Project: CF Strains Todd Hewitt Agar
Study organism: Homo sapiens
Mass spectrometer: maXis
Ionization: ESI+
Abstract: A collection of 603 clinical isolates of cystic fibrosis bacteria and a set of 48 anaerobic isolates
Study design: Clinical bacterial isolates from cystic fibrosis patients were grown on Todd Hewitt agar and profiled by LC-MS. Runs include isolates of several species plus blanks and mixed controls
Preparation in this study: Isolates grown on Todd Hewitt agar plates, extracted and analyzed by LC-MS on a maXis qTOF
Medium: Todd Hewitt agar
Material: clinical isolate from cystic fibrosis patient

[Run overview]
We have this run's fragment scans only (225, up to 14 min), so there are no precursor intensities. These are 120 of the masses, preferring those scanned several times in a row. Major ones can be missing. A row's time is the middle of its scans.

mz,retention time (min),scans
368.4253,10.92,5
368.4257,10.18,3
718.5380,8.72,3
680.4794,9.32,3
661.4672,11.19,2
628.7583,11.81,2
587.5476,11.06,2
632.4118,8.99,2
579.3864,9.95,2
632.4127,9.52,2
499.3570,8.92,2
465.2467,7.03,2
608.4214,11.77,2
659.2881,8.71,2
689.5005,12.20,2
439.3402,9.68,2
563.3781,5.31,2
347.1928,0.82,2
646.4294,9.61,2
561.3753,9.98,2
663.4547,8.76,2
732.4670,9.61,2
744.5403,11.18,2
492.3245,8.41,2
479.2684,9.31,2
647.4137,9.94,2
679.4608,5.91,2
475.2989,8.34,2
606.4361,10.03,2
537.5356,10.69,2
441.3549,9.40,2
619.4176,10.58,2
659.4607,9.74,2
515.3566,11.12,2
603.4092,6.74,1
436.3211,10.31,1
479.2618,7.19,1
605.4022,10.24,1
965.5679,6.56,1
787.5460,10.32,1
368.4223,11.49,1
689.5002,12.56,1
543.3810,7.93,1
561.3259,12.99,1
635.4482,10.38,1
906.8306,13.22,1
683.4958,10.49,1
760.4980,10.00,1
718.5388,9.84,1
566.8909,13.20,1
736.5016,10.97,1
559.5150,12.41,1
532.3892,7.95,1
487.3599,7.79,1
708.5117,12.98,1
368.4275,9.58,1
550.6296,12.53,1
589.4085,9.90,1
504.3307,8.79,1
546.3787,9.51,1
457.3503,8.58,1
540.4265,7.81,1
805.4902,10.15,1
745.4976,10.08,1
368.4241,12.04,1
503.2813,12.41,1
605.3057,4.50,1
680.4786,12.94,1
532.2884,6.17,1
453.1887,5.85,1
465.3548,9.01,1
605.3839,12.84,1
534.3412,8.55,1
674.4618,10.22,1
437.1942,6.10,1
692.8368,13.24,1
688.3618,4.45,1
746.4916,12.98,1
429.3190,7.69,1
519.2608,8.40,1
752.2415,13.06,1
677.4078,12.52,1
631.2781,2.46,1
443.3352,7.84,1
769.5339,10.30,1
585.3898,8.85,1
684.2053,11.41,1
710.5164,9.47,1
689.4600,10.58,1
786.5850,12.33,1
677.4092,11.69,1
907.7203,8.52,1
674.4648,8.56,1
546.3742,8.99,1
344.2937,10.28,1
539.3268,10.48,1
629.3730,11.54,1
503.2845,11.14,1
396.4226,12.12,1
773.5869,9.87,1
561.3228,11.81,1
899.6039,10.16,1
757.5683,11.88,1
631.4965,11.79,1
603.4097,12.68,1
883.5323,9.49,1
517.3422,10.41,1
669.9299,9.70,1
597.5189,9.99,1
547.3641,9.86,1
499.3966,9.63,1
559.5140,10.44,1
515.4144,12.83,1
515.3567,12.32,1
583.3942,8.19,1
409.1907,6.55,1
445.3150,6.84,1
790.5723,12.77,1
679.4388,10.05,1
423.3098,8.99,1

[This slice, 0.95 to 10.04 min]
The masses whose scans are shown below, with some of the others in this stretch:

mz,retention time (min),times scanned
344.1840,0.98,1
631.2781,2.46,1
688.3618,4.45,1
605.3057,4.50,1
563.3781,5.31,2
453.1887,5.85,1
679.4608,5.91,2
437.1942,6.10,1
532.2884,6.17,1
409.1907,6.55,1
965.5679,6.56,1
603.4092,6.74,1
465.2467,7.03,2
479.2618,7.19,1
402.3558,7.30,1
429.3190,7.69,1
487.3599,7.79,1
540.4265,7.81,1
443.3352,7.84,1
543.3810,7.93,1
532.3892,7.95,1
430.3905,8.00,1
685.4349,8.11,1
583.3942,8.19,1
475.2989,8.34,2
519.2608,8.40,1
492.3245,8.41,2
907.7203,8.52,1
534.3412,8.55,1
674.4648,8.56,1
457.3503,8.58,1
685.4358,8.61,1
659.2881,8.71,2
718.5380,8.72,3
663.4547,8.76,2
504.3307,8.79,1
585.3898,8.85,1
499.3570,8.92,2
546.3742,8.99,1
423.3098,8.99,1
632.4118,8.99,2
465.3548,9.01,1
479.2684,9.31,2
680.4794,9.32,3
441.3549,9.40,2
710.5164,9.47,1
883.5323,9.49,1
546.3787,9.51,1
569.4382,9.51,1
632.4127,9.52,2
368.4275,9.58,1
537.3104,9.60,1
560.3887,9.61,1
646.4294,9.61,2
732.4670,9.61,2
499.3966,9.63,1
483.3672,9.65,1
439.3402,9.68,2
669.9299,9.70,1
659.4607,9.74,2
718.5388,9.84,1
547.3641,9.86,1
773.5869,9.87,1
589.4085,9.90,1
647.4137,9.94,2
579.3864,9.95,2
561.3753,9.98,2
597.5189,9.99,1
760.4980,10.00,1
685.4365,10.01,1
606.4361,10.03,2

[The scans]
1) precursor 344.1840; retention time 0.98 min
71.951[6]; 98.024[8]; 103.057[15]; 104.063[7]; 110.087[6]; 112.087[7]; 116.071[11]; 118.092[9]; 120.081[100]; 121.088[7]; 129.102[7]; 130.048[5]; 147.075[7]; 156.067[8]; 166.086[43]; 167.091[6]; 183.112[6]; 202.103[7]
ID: Small ions: 120.081 C8H10N+, 116.071 C5H10NO2+, 98.024 C4H4NO2+. Possible markers: 120.081 (phenylalanine immonium). Formula: undetermined. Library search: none.

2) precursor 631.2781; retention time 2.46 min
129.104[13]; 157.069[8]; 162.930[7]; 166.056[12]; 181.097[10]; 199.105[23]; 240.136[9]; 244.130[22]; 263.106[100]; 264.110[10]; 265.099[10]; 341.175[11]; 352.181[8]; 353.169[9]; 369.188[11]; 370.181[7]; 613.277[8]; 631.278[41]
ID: Likely formula C26H42N6O10S ([M+H]+, ion C26H43N6O10S+). A better scan would help confirm this.
Assigned peaks:
- 631.278 C26H43N6O10S+ precursor
- 353.169 C17H25N2O6+
- 199.105 C4H15N4O5+
- 181.097 C9H13N2O2+
Possible structures for C26H42N6O10S [M+H]+ (probability):
- 17% CS(=O)CCC(NC(=O)C1CCCN1C(=O)C(CCC(=O)O)NC(=O)C(CCCCN)NC(=O)C1CCC(=O)N1)C(=O)O (in silico)
- 83% something else

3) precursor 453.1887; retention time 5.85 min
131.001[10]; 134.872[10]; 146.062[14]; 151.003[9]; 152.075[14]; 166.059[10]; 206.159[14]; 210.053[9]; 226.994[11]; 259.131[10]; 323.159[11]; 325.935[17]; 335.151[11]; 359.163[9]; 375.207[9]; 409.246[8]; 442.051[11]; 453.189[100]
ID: Best ion formula, uncertain: C24H30NaO7+. This ion alone may not settle the call.

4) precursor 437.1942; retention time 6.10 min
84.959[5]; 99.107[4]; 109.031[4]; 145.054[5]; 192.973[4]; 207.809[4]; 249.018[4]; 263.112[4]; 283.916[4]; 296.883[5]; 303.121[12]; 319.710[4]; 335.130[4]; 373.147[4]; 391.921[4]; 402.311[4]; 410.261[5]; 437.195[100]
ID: Best ion formula, uncertain: C24H30NaO6+. This ion alone may not settle the call.

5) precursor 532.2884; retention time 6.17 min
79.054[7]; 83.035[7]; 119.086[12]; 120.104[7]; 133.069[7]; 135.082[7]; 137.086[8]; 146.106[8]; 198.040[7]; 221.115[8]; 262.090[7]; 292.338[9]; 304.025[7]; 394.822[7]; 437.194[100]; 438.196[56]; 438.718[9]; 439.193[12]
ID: Small ions: 119.086 C9H11+. Formula: undetermined. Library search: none.

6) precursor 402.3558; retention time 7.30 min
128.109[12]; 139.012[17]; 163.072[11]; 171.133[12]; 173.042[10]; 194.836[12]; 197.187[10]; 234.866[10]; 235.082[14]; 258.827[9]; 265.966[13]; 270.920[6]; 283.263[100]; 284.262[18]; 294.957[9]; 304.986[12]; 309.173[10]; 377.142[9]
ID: Best ion formula, uncertain: C23H48NO4+. A better scan would help confirm this. Much of the strong signal is not assigned to this ion.

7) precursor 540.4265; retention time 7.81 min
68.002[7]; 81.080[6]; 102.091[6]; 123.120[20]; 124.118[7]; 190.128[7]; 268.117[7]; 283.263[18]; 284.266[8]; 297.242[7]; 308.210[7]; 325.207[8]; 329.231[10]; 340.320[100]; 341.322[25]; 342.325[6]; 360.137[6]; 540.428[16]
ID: Best ion formula, uncertain: C31H58NO6+.
Assigned peaks:
- 540.428 C31H58NO6+ precursor
- 340.320 C21H42NO2+
- 329.231 C18H33O5+
- 297.242 C18H33O3+
- 283.263 C18H35O2+
- 268.117 C13H18NO5+
- 102.091 C5H12NO+

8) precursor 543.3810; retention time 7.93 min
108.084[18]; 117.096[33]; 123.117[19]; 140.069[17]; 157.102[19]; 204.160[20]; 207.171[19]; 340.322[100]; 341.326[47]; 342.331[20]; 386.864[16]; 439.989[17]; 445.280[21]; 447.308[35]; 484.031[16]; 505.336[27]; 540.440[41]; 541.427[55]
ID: Small ions: 123.117 C9H15+. Formula: undetermined. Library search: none.

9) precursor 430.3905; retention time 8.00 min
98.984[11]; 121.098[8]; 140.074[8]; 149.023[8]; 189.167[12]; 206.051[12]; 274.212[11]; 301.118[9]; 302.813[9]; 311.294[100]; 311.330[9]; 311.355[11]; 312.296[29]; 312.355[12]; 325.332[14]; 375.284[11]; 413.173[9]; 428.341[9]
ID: Best ion formula, uncertain: C25H52NO4+. A better scan would help confirm this.
Assigned peaks:
- 311.330 C21H43O+
- 311.294 C20H39O2+

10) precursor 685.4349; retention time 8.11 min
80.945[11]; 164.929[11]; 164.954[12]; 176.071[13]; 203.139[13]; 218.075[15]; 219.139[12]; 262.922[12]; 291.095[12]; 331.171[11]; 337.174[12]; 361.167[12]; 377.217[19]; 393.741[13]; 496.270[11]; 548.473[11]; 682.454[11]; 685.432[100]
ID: Ion formula C42H63NaO4P+; adduct and structure open. This ion alone may not settle the call.

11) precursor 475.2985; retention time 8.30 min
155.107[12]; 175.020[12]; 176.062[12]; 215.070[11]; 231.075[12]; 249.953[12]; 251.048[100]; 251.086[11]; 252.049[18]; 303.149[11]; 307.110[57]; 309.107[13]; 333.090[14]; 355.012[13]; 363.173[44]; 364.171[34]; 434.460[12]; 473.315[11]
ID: Best ion formula, uncertain: C28H44O4P+.

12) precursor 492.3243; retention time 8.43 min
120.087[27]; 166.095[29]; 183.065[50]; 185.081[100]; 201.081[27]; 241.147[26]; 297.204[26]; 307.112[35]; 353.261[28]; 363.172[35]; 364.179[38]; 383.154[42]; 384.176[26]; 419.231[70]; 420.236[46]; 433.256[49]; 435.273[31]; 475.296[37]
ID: Best ion formula, uncertain: C30H42N3O3+. A better scan would help confirm this.

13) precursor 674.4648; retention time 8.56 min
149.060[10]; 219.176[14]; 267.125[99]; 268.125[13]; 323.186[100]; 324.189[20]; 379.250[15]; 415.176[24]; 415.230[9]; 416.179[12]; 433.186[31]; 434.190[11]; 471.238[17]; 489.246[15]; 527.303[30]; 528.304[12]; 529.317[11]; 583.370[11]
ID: Best ion formula, uncertain: C39H64NO8+.
Assigned peaks:
- 529.317 C31H45O7+
- 489.246 C27H37O8+
- 433.186 C23H29O8+
- 415.230 C21H35O8+
- 323.186 C18H27O5+
- 149.060 C9H9O2+

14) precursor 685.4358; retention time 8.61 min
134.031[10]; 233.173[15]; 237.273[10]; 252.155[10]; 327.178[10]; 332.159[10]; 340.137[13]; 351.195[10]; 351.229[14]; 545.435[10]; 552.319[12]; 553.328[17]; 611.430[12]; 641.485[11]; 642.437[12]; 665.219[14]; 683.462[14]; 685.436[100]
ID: Ion formula C42H63NaO4P+; adduct and structure open. This ion alone may not settle the call.

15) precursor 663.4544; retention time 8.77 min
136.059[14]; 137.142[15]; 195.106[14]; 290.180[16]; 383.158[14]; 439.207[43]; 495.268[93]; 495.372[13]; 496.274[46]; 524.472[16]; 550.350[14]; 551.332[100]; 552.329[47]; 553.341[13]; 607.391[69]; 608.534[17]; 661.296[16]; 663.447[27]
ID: Ion formula C42H64O4P+; adduct and structure open.

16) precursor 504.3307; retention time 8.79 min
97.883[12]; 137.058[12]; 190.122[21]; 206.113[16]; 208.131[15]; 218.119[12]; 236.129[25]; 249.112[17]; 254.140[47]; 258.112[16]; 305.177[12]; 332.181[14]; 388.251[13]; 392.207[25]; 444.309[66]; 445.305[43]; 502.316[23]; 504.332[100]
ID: Best ion formula, uncertain: C29H46NO6+.
Assigned peaks:
- 504.332 C29H46NO6+ precursor
- 444.309 C27H42NO4+
- 392.207 C21H30NO6+
- 258.112 C15H16NO3+
- 254.140 C13H20NO4+
- 249.112 C14H17O4+
- 236.129 C13H18NO3+
- 208.131 C12H18NO2+
- 190.122 C12H16NO+

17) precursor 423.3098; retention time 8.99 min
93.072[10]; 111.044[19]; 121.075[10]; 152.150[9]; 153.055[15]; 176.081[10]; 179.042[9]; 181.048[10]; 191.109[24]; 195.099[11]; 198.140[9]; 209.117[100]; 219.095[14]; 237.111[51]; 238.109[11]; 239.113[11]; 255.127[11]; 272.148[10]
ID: Best ion formula, uncertain: C25H43O5+.
Assigned peaks:
- 237.111 C13H17O4+
- 209.117 C12H17O3+
- 181.048 C9H9O4+
- 153.055 C8H9O3+
- 111.044 C6H7O2+

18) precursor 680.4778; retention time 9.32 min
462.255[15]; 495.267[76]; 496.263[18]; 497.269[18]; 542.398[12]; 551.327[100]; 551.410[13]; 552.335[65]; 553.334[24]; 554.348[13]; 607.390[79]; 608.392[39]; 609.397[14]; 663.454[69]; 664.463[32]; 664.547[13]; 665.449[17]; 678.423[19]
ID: Tentatively Tris(2,4-di-tert-butylphenyl)phosphate, CC(C)(C)c1ccc(OP(=O)(Oc2ccc(C(C)(C)C)cc2C(C)(C)C)Oc2ccc(C(C)(C)C)cc2C(C)(C)C)c(C(C)(C)C)c1 or a related isomer (C42H63O4P, [M+NH4]+).
Assigned peaks:
- 663.454 C42H64O4P+
- 607.390 C38H56O4P+
- 551.327 C34H48O4P+
- 496.263 C29H39NO4P+
- 495.267 C30H40O4P+
Possible structures for C42H63O4P [M+NH4]+ (probability):
- 43% Tris(2,4-di-tert-butylphenyl)phosphate, CC(C)(C)c1ccc(OP(=O)(Oc2ccc(C(C)(C)C)cc2C(C)(C)C)Oc2ccc(C(C)(C)C)cc2C(C)(C)C)c(C(C)(C)C)c1
- 57% something else

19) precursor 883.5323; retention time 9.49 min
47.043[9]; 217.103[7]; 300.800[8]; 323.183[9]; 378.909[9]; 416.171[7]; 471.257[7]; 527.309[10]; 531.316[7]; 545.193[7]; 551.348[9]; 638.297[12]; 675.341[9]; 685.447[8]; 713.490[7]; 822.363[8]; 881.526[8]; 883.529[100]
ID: Best ion formula, uncertain: C45H81NaO13P+. This ion alone may not settle the call.

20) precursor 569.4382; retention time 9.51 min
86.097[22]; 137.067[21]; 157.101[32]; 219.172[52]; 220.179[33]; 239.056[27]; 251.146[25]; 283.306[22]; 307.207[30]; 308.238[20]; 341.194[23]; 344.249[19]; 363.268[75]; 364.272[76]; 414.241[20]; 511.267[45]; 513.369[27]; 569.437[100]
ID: Small ions: 157.101 C12H13+, 86.097 C5H12N+. Possible markers: 86.097 (leucine or isoleucine immonium). Formula: undetermined. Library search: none.

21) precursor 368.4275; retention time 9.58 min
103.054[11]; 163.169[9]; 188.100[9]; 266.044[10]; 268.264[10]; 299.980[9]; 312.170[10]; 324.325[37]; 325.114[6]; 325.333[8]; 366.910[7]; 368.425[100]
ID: Best ion formula, uncertain: C25H54N+. A better scan would help confirm this.

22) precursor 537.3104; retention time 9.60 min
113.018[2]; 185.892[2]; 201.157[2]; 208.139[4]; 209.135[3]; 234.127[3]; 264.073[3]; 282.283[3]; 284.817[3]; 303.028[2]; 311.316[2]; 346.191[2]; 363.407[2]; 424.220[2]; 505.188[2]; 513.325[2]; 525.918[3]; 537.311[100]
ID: Best ion formula, uncertain: C31H47NaO4P+. This ion alone may not settle the call.

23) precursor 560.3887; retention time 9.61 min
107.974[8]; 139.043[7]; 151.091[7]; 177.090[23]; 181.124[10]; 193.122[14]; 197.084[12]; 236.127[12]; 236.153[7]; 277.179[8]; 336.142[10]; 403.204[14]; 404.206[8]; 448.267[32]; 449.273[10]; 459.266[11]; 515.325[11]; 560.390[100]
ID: Best ion formula, uncertain: C31H55NNaO6+. A better scan would help confirm this.
Assigned peaks:
- 560.390 C31H55NNaO6+ precursor
- 448.267 C23H39NNaO6+
- 404.206 C20H31NNaO6+
- 403.204 C21H32NaO6+
- 336.142 C15H23NNaO6+
- 277.179 C17H25O3+
- 193.122 C12H17O2+
- 177.090 C11H13O2+

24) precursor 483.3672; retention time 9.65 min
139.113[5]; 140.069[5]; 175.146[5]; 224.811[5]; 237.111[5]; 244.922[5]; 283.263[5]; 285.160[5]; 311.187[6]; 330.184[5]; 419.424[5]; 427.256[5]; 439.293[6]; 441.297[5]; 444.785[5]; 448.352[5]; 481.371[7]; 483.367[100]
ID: Best ion formula, uncertain: C26H52NaO6+. This ion alone may not settle the call.

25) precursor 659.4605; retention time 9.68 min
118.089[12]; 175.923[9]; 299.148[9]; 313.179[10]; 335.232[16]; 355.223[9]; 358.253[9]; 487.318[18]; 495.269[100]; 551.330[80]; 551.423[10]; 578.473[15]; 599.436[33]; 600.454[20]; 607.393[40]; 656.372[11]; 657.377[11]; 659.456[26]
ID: Best ion formula, uncertain: C36H64N2NaO7+. A better scan would help confirm this. Much of the strong signal is not assigned to this ion.

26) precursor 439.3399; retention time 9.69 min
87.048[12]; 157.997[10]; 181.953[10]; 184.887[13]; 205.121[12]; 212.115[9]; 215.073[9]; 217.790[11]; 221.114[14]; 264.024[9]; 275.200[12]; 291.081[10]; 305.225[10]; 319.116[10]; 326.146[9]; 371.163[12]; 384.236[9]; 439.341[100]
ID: Best ion formula, uncertain: C24H48NaO5+. This ion alone may not settle the call.

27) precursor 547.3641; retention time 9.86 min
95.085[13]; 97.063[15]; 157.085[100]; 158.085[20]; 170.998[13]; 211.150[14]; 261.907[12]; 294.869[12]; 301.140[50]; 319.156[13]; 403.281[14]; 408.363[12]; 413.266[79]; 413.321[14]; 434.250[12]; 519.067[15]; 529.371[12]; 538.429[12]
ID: Best ion formula, uncertain: C32H51O7+.
Assigned peaks:
- 413.321 C31H41+
- 413.266 C26H37O4+
- 403.281 C25H39O4+
- 301.140 C18H21O4+
- 157.085 C8H13O3+
- 97.063 C6H9O+
- 95.085 C7H11+

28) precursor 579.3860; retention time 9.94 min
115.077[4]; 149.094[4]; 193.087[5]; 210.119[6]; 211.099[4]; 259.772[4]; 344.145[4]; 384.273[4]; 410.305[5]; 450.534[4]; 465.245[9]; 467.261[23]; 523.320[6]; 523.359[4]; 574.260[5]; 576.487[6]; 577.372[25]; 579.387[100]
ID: Mass differences fit C4H8 to 523.320. Formula: undetermined. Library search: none.

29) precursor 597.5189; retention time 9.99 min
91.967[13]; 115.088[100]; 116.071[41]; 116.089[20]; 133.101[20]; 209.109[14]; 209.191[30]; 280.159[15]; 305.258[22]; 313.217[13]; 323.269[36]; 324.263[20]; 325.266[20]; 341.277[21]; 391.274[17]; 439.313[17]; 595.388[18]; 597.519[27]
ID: Small ions: 133.101 C10H13+, 116.071 C5H10NO2+. Formula: undetermined. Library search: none.

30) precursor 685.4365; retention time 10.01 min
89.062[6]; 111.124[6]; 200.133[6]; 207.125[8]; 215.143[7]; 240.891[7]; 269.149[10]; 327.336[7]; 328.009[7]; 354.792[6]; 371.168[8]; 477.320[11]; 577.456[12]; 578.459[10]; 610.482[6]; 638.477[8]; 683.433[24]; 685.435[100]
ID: Best ion formula, uncertain: C42H63NaO4P+. This ion alone may not settle the call.

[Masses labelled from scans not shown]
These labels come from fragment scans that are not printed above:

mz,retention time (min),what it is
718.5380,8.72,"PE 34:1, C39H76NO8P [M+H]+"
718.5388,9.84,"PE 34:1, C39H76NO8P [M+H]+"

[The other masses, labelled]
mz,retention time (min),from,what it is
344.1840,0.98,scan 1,unlabelled
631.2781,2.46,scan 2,probably C26H42N6O10S [M+H]+
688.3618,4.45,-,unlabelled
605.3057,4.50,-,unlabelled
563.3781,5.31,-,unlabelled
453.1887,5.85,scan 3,tentatively C24H30NaO7+
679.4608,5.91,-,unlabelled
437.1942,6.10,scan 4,tentatively C24H30NaO6+
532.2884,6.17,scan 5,unlabelled
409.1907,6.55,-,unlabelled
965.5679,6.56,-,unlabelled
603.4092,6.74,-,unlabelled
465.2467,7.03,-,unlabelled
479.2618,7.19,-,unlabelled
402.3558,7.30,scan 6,tentatively C23H48NO4+ (the spectrum may be mixed)
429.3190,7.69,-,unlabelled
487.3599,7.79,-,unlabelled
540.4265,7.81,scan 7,tentatively C31H58NO6+
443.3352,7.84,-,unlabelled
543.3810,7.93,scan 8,unlabelled
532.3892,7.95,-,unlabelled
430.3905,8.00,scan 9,tentatively C25H52NO4+
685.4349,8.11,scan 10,probably C42H63NaO4P+
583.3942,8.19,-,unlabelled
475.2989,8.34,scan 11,tentatively C28H44O4P+
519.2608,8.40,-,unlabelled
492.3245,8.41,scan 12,tentatively C30H42N3O3+
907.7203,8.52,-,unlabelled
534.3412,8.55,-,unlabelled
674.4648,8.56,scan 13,tentatively C39H64NO8+
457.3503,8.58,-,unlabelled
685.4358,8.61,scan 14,probably C42H63NaO4P+
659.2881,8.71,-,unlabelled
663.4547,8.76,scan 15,probably C42H64O4P+
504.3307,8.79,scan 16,tentatively C29H46NO6+
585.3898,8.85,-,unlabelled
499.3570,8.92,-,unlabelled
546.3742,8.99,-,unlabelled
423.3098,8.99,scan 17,tentatively C25H43O5+
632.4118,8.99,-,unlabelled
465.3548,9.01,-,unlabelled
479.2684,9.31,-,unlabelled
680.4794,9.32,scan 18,"tentatively Tris(2,4-di-tert-butylphenyl)phosphate or an isomer, C42H63O4P [M+NH4]+, usually a lab contaminant"
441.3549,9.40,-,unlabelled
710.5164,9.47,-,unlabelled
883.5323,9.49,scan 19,tentatively C45H81NaO13P+
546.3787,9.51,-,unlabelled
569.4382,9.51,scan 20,unlabelled
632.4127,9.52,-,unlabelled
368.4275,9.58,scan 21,tentatively C25H54N+
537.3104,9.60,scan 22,tentatively C31H47NaO4P+
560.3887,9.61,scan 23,tentatively C31H55NNaO6+
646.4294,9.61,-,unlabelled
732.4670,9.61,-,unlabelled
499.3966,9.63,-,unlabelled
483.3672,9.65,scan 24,tentatively C26H52NaO6+
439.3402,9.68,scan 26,tentatively C24H48NaO5+
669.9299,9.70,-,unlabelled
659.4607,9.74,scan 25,tentatively C36H64N2NaO7+ (the spectrum may be mixed)
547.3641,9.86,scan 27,tentatively C32H51O7+
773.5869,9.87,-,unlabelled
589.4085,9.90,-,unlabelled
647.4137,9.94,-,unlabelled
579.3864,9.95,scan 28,unlabelled
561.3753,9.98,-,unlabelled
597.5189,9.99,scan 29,unlabelled
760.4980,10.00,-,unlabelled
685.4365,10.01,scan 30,tentatively C42H63NaO4P+
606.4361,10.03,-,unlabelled